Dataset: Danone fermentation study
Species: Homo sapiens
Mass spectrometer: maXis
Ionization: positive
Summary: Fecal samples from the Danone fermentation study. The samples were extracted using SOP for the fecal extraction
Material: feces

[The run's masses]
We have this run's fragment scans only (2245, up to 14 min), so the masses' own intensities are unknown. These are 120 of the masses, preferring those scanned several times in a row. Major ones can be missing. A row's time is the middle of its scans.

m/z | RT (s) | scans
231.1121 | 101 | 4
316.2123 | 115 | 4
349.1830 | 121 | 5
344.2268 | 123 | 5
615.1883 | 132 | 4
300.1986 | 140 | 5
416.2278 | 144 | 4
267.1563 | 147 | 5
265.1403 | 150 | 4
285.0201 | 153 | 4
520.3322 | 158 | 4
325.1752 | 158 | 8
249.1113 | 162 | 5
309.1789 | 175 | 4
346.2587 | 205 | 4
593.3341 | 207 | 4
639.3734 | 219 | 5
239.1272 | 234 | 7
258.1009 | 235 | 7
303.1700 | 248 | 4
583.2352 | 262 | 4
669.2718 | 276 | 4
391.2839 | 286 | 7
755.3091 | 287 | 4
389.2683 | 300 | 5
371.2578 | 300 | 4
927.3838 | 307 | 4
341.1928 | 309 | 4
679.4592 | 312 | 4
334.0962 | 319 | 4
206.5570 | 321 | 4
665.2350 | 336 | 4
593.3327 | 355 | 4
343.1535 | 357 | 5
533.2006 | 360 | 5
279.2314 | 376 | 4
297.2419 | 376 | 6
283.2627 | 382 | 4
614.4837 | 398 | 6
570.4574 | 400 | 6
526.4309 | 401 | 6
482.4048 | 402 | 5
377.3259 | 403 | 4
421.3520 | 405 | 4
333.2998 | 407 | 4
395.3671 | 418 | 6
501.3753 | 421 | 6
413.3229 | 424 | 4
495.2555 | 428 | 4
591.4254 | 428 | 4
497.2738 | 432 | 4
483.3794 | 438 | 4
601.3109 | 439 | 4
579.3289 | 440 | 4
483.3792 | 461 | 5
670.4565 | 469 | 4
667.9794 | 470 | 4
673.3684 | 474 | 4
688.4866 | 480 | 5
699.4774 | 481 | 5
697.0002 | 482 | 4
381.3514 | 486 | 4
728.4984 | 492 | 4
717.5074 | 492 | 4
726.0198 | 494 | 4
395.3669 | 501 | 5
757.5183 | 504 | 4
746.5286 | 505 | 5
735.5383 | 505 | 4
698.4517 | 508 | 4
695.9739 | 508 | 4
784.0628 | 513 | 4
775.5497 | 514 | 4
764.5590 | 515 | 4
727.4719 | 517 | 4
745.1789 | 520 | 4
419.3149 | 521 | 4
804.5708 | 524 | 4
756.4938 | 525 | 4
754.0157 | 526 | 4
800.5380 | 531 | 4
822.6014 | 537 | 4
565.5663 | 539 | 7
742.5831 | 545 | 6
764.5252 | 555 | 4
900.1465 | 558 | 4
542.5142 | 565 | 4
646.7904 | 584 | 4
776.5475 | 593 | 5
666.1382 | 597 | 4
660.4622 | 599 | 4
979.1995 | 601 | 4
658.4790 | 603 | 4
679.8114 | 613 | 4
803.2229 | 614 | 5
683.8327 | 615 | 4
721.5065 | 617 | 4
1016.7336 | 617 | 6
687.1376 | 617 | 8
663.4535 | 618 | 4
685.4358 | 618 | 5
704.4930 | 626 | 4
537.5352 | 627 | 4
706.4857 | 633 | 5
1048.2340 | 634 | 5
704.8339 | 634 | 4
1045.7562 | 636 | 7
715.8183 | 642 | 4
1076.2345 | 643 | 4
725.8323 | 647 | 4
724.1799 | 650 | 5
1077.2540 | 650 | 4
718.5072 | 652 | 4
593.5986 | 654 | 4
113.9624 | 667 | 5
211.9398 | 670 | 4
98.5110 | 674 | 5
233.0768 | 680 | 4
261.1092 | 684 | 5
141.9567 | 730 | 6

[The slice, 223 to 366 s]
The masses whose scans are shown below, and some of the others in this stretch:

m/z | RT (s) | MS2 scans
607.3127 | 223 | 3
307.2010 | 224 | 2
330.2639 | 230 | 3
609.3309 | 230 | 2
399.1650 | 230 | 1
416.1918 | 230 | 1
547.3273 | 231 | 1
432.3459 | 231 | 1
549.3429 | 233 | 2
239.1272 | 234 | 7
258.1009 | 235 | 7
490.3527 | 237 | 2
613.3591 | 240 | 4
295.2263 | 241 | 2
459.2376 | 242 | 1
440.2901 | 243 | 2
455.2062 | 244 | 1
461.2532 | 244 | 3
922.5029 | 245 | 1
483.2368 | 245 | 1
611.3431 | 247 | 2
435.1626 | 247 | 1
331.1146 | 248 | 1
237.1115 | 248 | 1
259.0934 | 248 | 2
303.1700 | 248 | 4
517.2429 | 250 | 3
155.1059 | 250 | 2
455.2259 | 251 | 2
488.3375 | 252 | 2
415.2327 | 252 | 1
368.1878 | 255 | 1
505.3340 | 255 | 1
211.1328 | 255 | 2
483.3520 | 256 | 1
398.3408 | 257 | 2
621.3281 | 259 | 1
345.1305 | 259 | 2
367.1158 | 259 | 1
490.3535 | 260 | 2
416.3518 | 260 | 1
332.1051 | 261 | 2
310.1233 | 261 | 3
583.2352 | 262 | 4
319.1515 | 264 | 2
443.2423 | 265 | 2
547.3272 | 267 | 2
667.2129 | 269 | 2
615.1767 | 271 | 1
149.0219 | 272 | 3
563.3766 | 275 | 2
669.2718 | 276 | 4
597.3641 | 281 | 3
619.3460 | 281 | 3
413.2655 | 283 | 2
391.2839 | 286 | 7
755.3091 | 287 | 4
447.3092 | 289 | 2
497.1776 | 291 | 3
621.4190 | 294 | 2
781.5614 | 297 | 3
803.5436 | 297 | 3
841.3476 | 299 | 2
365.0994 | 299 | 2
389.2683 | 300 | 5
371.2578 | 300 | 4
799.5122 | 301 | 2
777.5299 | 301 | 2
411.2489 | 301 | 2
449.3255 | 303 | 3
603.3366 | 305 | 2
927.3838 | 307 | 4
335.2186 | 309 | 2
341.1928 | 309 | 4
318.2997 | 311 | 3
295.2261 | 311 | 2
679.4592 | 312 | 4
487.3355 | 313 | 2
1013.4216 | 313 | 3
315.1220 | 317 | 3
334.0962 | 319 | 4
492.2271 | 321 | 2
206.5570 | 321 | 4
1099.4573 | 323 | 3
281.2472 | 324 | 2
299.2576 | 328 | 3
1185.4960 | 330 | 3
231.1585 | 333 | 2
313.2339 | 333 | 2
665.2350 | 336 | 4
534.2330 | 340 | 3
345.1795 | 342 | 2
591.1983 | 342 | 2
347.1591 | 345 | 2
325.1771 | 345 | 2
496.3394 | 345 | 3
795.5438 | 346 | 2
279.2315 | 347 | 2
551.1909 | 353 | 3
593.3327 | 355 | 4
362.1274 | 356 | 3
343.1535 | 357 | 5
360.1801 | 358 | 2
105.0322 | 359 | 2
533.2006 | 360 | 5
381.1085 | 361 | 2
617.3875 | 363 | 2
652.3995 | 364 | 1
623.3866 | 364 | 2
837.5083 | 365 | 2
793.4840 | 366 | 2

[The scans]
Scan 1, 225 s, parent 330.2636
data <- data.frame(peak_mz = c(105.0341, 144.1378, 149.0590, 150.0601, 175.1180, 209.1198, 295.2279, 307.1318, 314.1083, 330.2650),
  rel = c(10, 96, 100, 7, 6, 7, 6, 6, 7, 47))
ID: Ion C18H36NO4+, likely [M+H]+ of C18H35NO4; structure open. A better scan would help confirm this.
Fragment ions:
  m/z 330.2650 C18H36NO4+ (precursor)
  m/z 149.0590 C9H9O2+
  m/z 144.1378 C8H18NO+
  m/z 105.0341 C7H5O+

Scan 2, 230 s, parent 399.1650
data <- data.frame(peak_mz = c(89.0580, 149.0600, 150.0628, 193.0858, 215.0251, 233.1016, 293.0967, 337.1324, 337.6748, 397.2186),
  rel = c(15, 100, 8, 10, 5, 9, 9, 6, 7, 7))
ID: Ion formula probably C19H27O9+. A better scan would help confirm this.
Fragment ions:
  m/z 233.1016 C10H17O6+
  m/z 193.0858 C11H13O3+
  m/z 149.0600 C9H9O2+

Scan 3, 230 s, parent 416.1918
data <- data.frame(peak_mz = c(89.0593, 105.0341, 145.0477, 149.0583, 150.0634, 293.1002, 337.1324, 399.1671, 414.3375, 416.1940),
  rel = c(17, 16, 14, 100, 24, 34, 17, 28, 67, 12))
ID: Ion formula probably C20H26N5O5+. A better scan would help confirm this.
Fragment ions:
  m/z 416.1940 C20H26N5O5+ (precursor)
  m/z 293.1002 C13H15N3O5+•
  m/z 149.0583 C9H9O2+
  m/z 105.0341 C7H5O+

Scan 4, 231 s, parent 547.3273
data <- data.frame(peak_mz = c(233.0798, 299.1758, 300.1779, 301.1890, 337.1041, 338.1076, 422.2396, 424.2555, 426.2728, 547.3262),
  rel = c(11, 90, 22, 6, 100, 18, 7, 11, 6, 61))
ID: Ion formula probably C32H43N4O4+. A better scan would help confirm this.

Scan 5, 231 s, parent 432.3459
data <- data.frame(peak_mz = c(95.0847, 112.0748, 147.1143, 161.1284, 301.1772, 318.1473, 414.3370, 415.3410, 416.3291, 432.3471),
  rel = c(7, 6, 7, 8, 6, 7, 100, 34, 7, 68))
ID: Composition C27H46NO3+; not identified further.

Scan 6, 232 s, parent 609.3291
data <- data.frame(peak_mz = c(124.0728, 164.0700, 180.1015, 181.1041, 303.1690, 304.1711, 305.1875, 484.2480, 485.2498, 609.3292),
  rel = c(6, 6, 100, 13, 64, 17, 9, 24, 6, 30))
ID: Ion C33H45N4O7+, likely [M+H]+ of C33H44N4O7; structure open. Class: Tetrapyrroles and derivatives.
Fragment ions:
  m/z 609.3292 C33H45N4O7+ (precursor)
  m/z 484.2480 C31H34NO4+
  m/z 303.1690 C17H23N2O3+
  m/z 180.1015 C10H14NO2+
  m/z 164.0700 C9H10NO2+

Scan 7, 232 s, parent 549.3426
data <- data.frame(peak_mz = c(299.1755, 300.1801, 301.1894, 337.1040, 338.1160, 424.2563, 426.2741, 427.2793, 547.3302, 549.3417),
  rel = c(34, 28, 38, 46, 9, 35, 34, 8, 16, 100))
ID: Ion C32H45N4O4+, likely [M+H]+ of C32H44N4O4; structure open. Class: Tetrapyrroles and derivatives. A better scan would help confirm this.
Fragment ions:
  m/z 549.3417 C32H45N4O4+ (precursor)
  m/z 426.2741 C25H36N3O3+
  m/z 424.2563 C25H34N3O3+
  m/z 337.1040 C18H15N3O4+•
  m/z 301.1894 C18H25N2O2+
  m/z 299.1755 C18H23N2O2+

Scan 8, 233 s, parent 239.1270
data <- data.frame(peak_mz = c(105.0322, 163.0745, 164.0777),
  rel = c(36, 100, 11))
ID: Ion C13H19O4+, likely [M+H]+ of C13H18O4; structure open. Class: Benzene and substituted derivatives. A better scan would help confirm this.
Fragment ions:
  m/z 163.0745 C10H11O2+ (C3H8O2 lost)
  m/z 105.0322 C7H5O+
Structure candidates for C13H18O4 [M+H]+, most likely first:
  0.17 1-(2-hydroxypropoxy)propan-2-yl benzoate, CC(O)COCC(C)OC(=O)c1ccccc1
  0.08 1-(1-hydroxypropan-2-yloxy)propan-2-yl benzoate, CC(CO)OCC(C)OC(=O)c1ccccc1
  0.08 2-(2-hydroxypropoxy)propyl benzoate, CC(O)COC(C)COC(=O)c1ccccc1
  0.05 3-(3-hydroxypropoxy)propyl benzoate, O=C(OCCCOCCCO)c1ccccc1
  0.04 2-(1-hydroxypropan-2-yloxy)propyl benzoate, CC(CO)OC(C)COC(=O)c1ccccc1
  0.58 none of these

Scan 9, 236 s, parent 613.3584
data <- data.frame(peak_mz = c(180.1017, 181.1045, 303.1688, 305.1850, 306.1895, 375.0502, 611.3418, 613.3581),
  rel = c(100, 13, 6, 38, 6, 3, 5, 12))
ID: Ion C33H49N4O7+, likely [M+H]+ of C33H48N4O7; structure open. Class: Tetrapyrroles and derivatives.
Fragment ions:
  m/z 613.3581 C33H49N4O7+ (precursor)
  m/z 305.1850 C17H25N2O3+
  m/z 303.1688 C17H23N2O3+
  m/z 180.1017 C10H14NO2+

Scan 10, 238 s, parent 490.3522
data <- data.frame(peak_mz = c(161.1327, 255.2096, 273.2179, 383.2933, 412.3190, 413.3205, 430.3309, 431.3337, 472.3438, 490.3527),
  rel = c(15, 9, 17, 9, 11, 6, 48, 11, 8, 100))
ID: Composition C29H48NO5+; not identified further. A better scan would help confirm this.
Fragment ions:
  m/z 490.3527 C29H48NO5+ (precursor)
  m/z 430.3309 C27H44NO3+ (C2H4O2 lost)
  m/z 412.3190 C27H42NO2+ (C2H6O3 lost)
  m/z 383.2933 C26H39O2+
  m/z 255.2096 C19H27+
  m/z 161.1327 C12H17+
Structure candidates for C29H47NO5 [M+H]+, most likely first:
  0.11 CC(=O)OC1CC2C3CCC4C(=O)C(O)CCC4(C)C3CCC2(C)C1C(C)C1NCC(C)CC1O
  0.89 none of these

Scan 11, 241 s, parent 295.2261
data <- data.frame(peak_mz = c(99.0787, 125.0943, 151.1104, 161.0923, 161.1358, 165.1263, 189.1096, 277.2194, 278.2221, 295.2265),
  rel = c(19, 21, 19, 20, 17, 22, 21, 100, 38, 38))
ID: Composition C18H31O3+; not identified further.

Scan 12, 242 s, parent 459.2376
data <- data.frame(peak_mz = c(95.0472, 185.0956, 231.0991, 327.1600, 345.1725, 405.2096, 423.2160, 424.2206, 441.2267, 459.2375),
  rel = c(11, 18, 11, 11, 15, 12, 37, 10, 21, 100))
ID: Ion formula probably C26H35O7+.

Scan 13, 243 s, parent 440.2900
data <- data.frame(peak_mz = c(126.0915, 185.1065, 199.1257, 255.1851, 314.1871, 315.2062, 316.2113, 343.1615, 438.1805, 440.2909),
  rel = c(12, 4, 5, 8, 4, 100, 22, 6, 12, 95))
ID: Ion C26H38N3O3+, likely [M+H]+ of C26H37N3O3; structure open. A better scan would help confirm this.
Fragment ions:
  m/z 440.2909 C26H38N3O3+ (precursor)
  m/z 315.2062 C19H27N2O2+
  m/z 255.1851 C17H23N2+
  m/z 185.1065 C12H13N2+
  m/z 126.0915 C7H12NO+

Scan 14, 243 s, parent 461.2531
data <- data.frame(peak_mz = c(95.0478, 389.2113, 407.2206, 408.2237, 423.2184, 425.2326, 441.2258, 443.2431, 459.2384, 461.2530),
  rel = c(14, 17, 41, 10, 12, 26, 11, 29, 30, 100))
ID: Ion C26H37O7+, likely [M+H]+ of C26H36O7; structure open.

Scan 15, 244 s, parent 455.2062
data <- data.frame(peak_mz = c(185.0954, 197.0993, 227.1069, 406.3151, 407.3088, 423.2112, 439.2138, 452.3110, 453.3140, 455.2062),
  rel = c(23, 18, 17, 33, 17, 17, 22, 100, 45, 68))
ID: Ion formula probably C26H31O7+. Some main peaks are unassigned, so the spectrum may be mixed.

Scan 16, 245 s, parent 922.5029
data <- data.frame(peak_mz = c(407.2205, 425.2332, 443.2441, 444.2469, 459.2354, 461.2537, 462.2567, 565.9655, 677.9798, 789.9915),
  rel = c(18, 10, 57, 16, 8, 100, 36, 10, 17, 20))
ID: Ion formula probably C52H73O14+. What was isolated is the M+1 isotope of that ion.

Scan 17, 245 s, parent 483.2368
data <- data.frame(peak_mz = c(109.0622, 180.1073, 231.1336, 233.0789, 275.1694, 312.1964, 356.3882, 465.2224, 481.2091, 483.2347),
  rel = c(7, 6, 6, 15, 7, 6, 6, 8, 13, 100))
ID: Elutes with scan 14, and together they fit one molecule, C26H36O7, as [M+H]+ there and [M+Na]+ here. From this scan alone: No confident formula. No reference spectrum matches.

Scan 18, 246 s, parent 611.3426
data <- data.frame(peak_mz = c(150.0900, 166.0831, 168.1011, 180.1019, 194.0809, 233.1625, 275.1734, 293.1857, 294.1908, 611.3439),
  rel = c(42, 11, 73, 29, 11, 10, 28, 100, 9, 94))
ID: Ion C33H47N4O7+, likely [M+H]+ of C33H46N4O7; structure open. Class: Tetrapyrroles and derivatives.
Fragment ions:
  m/z 611.3439 C33H47N4O7+ (precursor)
  m/z 293.1857 C16H25N2O3+
  m/z 275.1734 C16H23N2O2+
  m/z 194.0809 C10H12NO3+
  m/z 180.1019 C10H14NO2+
  m/z 168.1011 C9H14NO2+
  m/z 150.0900 C9H12NO+

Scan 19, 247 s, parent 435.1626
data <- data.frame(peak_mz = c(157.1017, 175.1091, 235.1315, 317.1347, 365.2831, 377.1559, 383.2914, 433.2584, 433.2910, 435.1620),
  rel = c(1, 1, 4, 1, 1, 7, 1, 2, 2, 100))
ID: Ion formula probably C20H28NaO9+. A better scan would help confirm this.
Fragment ions:
  m/z 435.1620 C20H28NaO9+ (precursor)
  m/z 377.1559 C18H26NaO7+ (C2H2O2 lost)
  m/z 317.1347 C16H22NaO5+
  m/z 235.1315 C14H19O3+
  m/z 175.1091 C10H16NaO+

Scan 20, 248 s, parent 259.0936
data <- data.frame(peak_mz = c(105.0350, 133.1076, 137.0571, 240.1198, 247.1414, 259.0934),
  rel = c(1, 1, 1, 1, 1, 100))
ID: Ion formula probably C13H16NaO4+.

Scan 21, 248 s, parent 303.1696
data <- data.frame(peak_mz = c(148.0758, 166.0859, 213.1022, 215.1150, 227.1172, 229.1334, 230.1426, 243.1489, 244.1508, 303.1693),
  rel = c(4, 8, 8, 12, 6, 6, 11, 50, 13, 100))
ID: Ion C17H23N2O3+, likely [M+H]+ of C17H22N2O3; structure open. A better scan would help confirm this.
Fragment ions:
  m/z 303.1693 C17H23N2O3+ (precursor)
  m/z 243.1489 C15H19N2O+ (C2H4O2 lost)
  m/z 229.1334 C14H17N2O+ (C3H6O2 lost)
  m/z 227.1172 C14H15N2O+ (C3H8O2 lost)
  m/z 213.1022 C13H13N2O+ (C4H10O2 lost)
  m/z 166.0859 C9H12NO2+
  m/z 148.0758 C9H10NO+

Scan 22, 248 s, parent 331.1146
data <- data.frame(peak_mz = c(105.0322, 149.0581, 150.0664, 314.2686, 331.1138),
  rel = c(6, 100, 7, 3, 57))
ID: Ion formula probably C16H20NaO6+.
Fragment ions:
  m/z 331.1138 C16H20NaO6+ (precursor)
  m/z 149.0581 C9H9O2+
  m/z 105.0322 C7H5O+

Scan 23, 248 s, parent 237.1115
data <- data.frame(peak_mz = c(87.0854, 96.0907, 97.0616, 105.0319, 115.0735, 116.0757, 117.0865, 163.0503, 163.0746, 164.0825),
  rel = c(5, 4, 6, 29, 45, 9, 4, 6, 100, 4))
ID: Ion C13H17O4+, likely [M+H]+ of C13H16O4; structure open. Class: Benzene and substituted derivatives. A better scan would help confirm this.
Fragment ions:
  m/z 163.0746 C10H11O2+ (C3H6O2 lost)

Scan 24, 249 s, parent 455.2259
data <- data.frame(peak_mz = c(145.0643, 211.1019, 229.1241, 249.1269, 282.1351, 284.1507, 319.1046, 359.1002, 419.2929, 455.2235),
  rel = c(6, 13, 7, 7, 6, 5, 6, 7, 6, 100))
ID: Ion formula probably C21H36NaO9+. A better scan would help confirm this.

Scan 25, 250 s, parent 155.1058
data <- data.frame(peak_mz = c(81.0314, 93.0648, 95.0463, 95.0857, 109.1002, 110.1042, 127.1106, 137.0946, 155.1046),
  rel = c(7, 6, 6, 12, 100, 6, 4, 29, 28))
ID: Ion C9H15O2+, likely [M+H]+ of C9H14O2; structure open. A better scan would help confirm this.
Fragment ions:
  m/z 155.1046 C9H15O2+ (precursor)
  m/z 137.0946 C9H13O+ (H2O lost)
  m/z 127.1106 C8H15O+ (CO lost)
  m/z 109.1002 C8H13+ (CH2O2 lost)
  m/z 95.0857 C7H11+ (C2H4O2 lost)
Structure candidates for C9H14O2 [M+H]+, most likely first:
  0.30 4-methyl-2-propan-2-yl-2,3-dihydropyran-6-one, CC1=CC(=O)OC(C(C)C)C1
  0.13 2-nonen-4-olide, CCCCCC1C=CC(=O)O1
  0.03 2-butan-2-yl-2,3-dihydropyran-6-one, CCC(C)C1CC=CC(=O)O1
  0.03 2-butyl-3-methyl-2H-furan-5-one, CCCCC1OC(=O)C=C1C
  0.03 2-(3-methylcyclohexen-1-yl)acetic acid, CC1C=C(CC(=O)O)CCC1
  0.48 none of these

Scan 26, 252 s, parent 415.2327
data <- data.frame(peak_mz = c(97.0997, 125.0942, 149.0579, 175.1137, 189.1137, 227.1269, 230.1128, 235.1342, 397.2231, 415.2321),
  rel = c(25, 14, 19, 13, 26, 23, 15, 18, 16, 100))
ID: Composition C21H35O8+; not identified further. A better scan would help confirm this.

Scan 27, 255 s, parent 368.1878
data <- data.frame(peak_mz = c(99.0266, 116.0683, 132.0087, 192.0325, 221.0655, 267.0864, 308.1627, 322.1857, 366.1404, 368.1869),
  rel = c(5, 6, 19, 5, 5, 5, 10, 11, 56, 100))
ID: No confident formula. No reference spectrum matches.

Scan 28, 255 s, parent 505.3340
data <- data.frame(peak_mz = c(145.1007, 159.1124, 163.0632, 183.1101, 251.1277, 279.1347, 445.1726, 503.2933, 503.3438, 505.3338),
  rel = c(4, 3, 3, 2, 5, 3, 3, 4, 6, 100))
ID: Composition C24H50NaO9+; not identified further. This ion alone may not settle the call.

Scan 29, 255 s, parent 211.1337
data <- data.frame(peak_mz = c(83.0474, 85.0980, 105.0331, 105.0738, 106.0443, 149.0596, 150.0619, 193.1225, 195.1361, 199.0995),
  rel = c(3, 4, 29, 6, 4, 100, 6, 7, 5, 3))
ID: Composition C12H19O3+; not identified further. A better scan would help confirm this.
Fragment ions:
  m/z 193.1225 C12H17O2+ (H2O lost)
  m/z 149.0596 C9H9O2+
  m/z 105.0331 C7H5O+

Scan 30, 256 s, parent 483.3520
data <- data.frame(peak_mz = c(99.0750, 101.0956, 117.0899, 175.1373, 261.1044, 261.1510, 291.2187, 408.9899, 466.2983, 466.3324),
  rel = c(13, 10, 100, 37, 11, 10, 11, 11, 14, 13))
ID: Tentatively PPG (8), CC(O)COC(C)COC(C)COC(C)COC(C)COC(C)COC(C)COC(C)CO (C24H50O9, [M+H]+).

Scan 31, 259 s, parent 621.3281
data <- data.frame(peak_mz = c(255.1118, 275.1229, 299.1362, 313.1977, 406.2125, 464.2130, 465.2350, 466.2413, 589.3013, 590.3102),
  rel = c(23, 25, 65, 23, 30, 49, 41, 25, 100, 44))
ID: Losses from the precursor: CH4O to 589.3013. No confident formula. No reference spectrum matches.

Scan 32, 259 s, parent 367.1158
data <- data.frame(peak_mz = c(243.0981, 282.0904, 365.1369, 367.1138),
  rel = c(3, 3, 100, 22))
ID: Ion formula probably C19H20NaO6+. A better scan would help confirm this. Some main peaks are unassigned, so the spectrum may be mixed.

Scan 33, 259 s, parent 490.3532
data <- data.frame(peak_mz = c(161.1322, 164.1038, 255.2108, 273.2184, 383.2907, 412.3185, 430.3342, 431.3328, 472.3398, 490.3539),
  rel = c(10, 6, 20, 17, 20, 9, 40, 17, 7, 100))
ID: Small ions: 161.1322 C12H17+. No confident formula. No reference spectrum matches.

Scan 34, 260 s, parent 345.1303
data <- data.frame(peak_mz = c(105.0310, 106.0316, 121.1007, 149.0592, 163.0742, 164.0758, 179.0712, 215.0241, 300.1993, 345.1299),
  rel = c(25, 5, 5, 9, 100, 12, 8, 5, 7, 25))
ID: Ion formula probably C17H22NaO6+. A better scan would help confirm this.
Fragment ions:
  m/z 345.1299 C17H22NaO6+ (precursor)
  m/z 163.0742 C10H11O2+
  m/z 149.0592 C9H9O2+
  m/z 121.1007 C9H13+
  m/z 105.0310 C5H6NaO+

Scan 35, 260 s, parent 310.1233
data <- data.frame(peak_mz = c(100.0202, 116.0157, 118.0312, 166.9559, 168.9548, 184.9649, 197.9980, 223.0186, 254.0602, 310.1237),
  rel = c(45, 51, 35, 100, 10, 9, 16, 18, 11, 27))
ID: Ion C12H25NO4PS+, likely [M+H]+ of C12H24NO4PS; structure open.
Fragment ions:
  m/z 310.1237 C12H25NO4PS+ (precursor)
  m/z 254.0602 C8H17NO4PS+ (C4H8 lost)
  m/z 223.0186 C7H12O4PS+ (C5H13N lost)
  m/z 197.9980 C4H9NO4PS+
  m/z 166.9559 C3H4O4PS+
  m/z 118.0312 C4H8NOS+
  m/z 116.0157 C4H6NOS+
  m/z 100.0202 C4H6NS+

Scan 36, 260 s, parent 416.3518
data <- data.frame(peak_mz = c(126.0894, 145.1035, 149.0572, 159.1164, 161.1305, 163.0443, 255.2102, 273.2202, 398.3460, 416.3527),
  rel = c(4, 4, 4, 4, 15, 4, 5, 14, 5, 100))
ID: Composition C27H46NO2+; not identified further.

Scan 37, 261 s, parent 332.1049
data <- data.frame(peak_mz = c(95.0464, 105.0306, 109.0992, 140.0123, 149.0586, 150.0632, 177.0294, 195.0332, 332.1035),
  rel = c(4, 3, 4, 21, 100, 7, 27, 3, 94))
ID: Elutes with scan 35, and the two masses fit one molecule, C12H24NO4PS, as [M+H]+ there and [M+Na]+ here. Going by this scan only: Ion C18H19ClNO3+, likely [M+H]+ of C18H18ClNO3; structure open. A better scan would help confirm this.
Fragment ions:
  m/z 332.1035 C18H19ClNO3+ (precursor)
  m/z 149.0586 C9H9O2+

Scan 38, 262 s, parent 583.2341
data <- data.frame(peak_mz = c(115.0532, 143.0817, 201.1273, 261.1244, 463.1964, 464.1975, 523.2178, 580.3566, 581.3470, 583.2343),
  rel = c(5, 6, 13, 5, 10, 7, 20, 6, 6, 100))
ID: Composition C26H40NaO13+; not identified further. A better scan would help confirm this.

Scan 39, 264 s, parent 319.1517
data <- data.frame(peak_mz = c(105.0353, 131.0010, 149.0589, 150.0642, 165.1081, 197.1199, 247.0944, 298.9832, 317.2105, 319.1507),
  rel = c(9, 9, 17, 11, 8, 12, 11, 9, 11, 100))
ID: Ion formula probably C16H24NaO5+. A better scan would help confirm this.

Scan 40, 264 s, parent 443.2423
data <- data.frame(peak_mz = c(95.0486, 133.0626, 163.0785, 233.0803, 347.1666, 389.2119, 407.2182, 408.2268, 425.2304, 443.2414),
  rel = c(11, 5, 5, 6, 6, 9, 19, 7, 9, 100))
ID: Composition C26H35O6+; not identified further.

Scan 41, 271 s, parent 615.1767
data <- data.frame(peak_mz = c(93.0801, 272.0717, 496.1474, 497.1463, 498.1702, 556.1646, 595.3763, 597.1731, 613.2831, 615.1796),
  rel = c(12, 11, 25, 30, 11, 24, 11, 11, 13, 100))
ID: No confident formula. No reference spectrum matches.

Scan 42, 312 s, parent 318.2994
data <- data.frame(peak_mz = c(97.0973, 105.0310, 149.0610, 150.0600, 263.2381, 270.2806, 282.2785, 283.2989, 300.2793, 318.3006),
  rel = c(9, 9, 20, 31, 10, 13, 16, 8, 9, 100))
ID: Ion formula probably C18H40NO3+.

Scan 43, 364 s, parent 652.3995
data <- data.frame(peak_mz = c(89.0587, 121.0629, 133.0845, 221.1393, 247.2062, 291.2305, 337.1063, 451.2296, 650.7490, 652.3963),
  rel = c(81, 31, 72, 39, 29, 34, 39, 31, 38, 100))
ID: Small ions: 89.0587 C4H9O2+. No confident formula. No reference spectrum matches.

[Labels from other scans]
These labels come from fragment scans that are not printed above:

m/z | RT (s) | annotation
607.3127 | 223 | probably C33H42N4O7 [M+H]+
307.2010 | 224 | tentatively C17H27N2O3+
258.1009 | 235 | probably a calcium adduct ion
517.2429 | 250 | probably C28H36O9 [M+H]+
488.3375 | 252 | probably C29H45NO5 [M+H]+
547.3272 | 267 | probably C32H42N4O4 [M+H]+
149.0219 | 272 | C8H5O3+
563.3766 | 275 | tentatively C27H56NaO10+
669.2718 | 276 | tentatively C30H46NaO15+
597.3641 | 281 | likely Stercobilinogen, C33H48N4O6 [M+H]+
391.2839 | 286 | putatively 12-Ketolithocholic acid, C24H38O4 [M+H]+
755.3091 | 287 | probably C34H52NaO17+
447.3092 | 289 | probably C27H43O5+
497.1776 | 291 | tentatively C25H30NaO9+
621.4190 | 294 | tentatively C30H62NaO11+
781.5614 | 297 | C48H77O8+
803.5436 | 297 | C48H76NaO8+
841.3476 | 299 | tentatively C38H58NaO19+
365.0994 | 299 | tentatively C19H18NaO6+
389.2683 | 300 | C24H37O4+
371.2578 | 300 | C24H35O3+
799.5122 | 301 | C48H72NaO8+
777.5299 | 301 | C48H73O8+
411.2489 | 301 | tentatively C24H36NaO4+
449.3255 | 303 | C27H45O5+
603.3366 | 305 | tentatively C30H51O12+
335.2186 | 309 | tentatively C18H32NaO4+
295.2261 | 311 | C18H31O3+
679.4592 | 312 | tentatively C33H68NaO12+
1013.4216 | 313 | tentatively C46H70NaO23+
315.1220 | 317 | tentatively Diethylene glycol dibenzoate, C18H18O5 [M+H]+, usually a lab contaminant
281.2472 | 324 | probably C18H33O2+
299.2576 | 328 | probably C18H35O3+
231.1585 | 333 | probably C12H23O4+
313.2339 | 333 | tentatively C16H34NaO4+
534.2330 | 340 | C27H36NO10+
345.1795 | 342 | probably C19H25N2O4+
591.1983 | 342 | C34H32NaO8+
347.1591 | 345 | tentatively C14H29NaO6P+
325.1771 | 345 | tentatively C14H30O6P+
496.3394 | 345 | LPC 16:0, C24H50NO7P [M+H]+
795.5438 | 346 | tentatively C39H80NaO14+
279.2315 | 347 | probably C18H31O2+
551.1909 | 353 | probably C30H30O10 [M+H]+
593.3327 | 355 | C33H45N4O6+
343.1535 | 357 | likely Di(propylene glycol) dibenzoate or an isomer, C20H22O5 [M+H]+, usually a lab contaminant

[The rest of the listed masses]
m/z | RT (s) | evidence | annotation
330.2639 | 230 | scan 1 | probably C18H35NO4 [M+H]+
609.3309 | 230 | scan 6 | probably C33H44N4O7 [M+H]+
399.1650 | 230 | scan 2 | tentatively C19H27O9+
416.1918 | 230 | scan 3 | tentatively C20H26N5O5+
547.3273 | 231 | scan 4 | tentatively C32H43N4O4+
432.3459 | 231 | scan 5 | probably C27H46NO3+
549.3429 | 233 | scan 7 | probably C32H44N4O4 [M+H]+
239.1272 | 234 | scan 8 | probably C13H18O4 [M+H]+
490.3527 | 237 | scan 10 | probably C29H48NO5+
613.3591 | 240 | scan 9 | probably C33H48N4O7 [M+H]+
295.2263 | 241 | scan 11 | probably C18H31O3+
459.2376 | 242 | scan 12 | tentatively C26H35O7+
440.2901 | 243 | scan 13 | probably C26H37N3O3 [M+H]+
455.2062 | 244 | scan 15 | tentatively C26H31O7+ (the spectrum may be mixed)
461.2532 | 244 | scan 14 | probably C26H36O7 [M+H]+
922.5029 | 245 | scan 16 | perhaps an isotope peak of C52H73O14+
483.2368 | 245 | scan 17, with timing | probably [M+Na]+ of the molecule that gives 461.2532 (C26H36O7)
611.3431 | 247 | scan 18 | probably C33H46N4O7 [M+H]+
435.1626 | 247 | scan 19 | tentatively C20H28NaO9+
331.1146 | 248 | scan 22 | tentatively C16H20NaO6+
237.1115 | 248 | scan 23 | probably C13H16O4 [M+H]+
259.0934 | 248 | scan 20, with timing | probably [M+Na]+ of the molecule that gives 237.1115 (C13H16O4)
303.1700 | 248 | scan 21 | probably C17H22N2O3 [M+H]+
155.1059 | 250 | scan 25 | probably C9H14O2 [M+H]+
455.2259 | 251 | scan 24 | tentatively C21H36NaO9+
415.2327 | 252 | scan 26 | probably C21H35O8+
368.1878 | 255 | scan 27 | unassigned
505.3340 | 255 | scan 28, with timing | probably [M+Na]+ of the molecule that gives 483.3520 (tentatively PPG (8)), usually a lab contaminant
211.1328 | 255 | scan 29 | probably C12H19O3+
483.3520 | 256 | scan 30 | tentatively PPG (8), C24H50O9 [M+H]+, usually a lab contaminant
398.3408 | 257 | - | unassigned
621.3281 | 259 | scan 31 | unassigned
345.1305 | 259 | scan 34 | tentatively C17H22NaO6+
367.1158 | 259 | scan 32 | tentatively C19H20NaO6+ (the spectrum may be mixed)
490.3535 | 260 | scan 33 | unassigned
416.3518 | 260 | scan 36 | probably C27H46NO2+
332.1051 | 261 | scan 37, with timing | probably C18H18ClNO3 [M+H]+, though it may just be [M+Na]+ of the molecule that gives 310.1233 (C12H24NO4PS)
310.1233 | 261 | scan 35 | probably C12H24NO4PS [M+H]+
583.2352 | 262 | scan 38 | probably C26H40NaO13+
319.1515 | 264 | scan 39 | tentatively C16H24NaO5+
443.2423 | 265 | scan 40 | probably C26H35O6+
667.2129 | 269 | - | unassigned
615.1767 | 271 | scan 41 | unassigned
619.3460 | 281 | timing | probably [M+Na]+ of the molecule that gives 597.3641 (likely Stercobilinogen)
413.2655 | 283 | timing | probably [M+Na]+ of the molecule that gives 391.2839 (putatively 12-Ketolithocholic acid)
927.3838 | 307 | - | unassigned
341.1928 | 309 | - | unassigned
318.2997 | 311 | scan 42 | tentatively C18H40NO3+
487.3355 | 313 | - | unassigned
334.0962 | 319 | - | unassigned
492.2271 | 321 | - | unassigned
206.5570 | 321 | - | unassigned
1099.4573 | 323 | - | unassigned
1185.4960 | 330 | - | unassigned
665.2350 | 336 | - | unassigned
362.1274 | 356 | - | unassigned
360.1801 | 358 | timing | probably [M+NH4]+ of the molecule that gives 343.1535 (likely Di(propylene glycol) dibenzoate or an isomer), usually a lab contaminant
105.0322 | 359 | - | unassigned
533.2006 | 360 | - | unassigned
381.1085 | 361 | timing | probably [M+K]+ of the molecule that gives 343.1535 (likely Di(propylene glycol) dibenzoate or an isomer), usually a lab contaminant
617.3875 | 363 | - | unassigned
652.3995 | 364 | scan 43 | unassigned
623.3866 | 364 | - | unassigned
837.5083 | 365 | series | likely a PEG-type polymer or detergent, in a series 44.026 Da apart in neutral mass
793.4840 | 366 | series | likely a PEG-type polymer or detergent, in a series 44.026 Da apart in neutral mass

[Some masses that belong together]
- At 244 s, 2 masses probably come from one molecule, C26H36O7: 461.2532 [M+H]+ and 483.2368 [M+Na]+.
- At 248 s, 2 masses probably come from one molecule, C13H16O4: 237.1115 [M+H]+ and 259.0934 [M+Na]+.
- At 256 s, 2 masses probably come from one molecule, tentatively PPG (8) (C24H50O9), usually a lab contaminant: 483.3520 [M+H]+ and 505.3340 [M+Na]+.
- At 281 s, 2 masses probably come from one molecule, likely Stercobilinogen (C33H48N4O6): 597.3641 [M+H]+ and 619.3460 [M+Na]+.
- At 286 s, 2 masses probably come from one molecule, putatively 12-Ketolithocholic acid (C24H38O4): 391.2839 [M+H]+ and 413.2655 [M+Na]+.
- At 357 s, 3 masses probably come from one molecule, likely Di(propylene glycol) dibenzoate or an isomer (C20H22O5), usually a lab contaminant: 343.1535 [M+H]+, 360.1801 [M+NH4]+ and 381.1085 [M+K]+.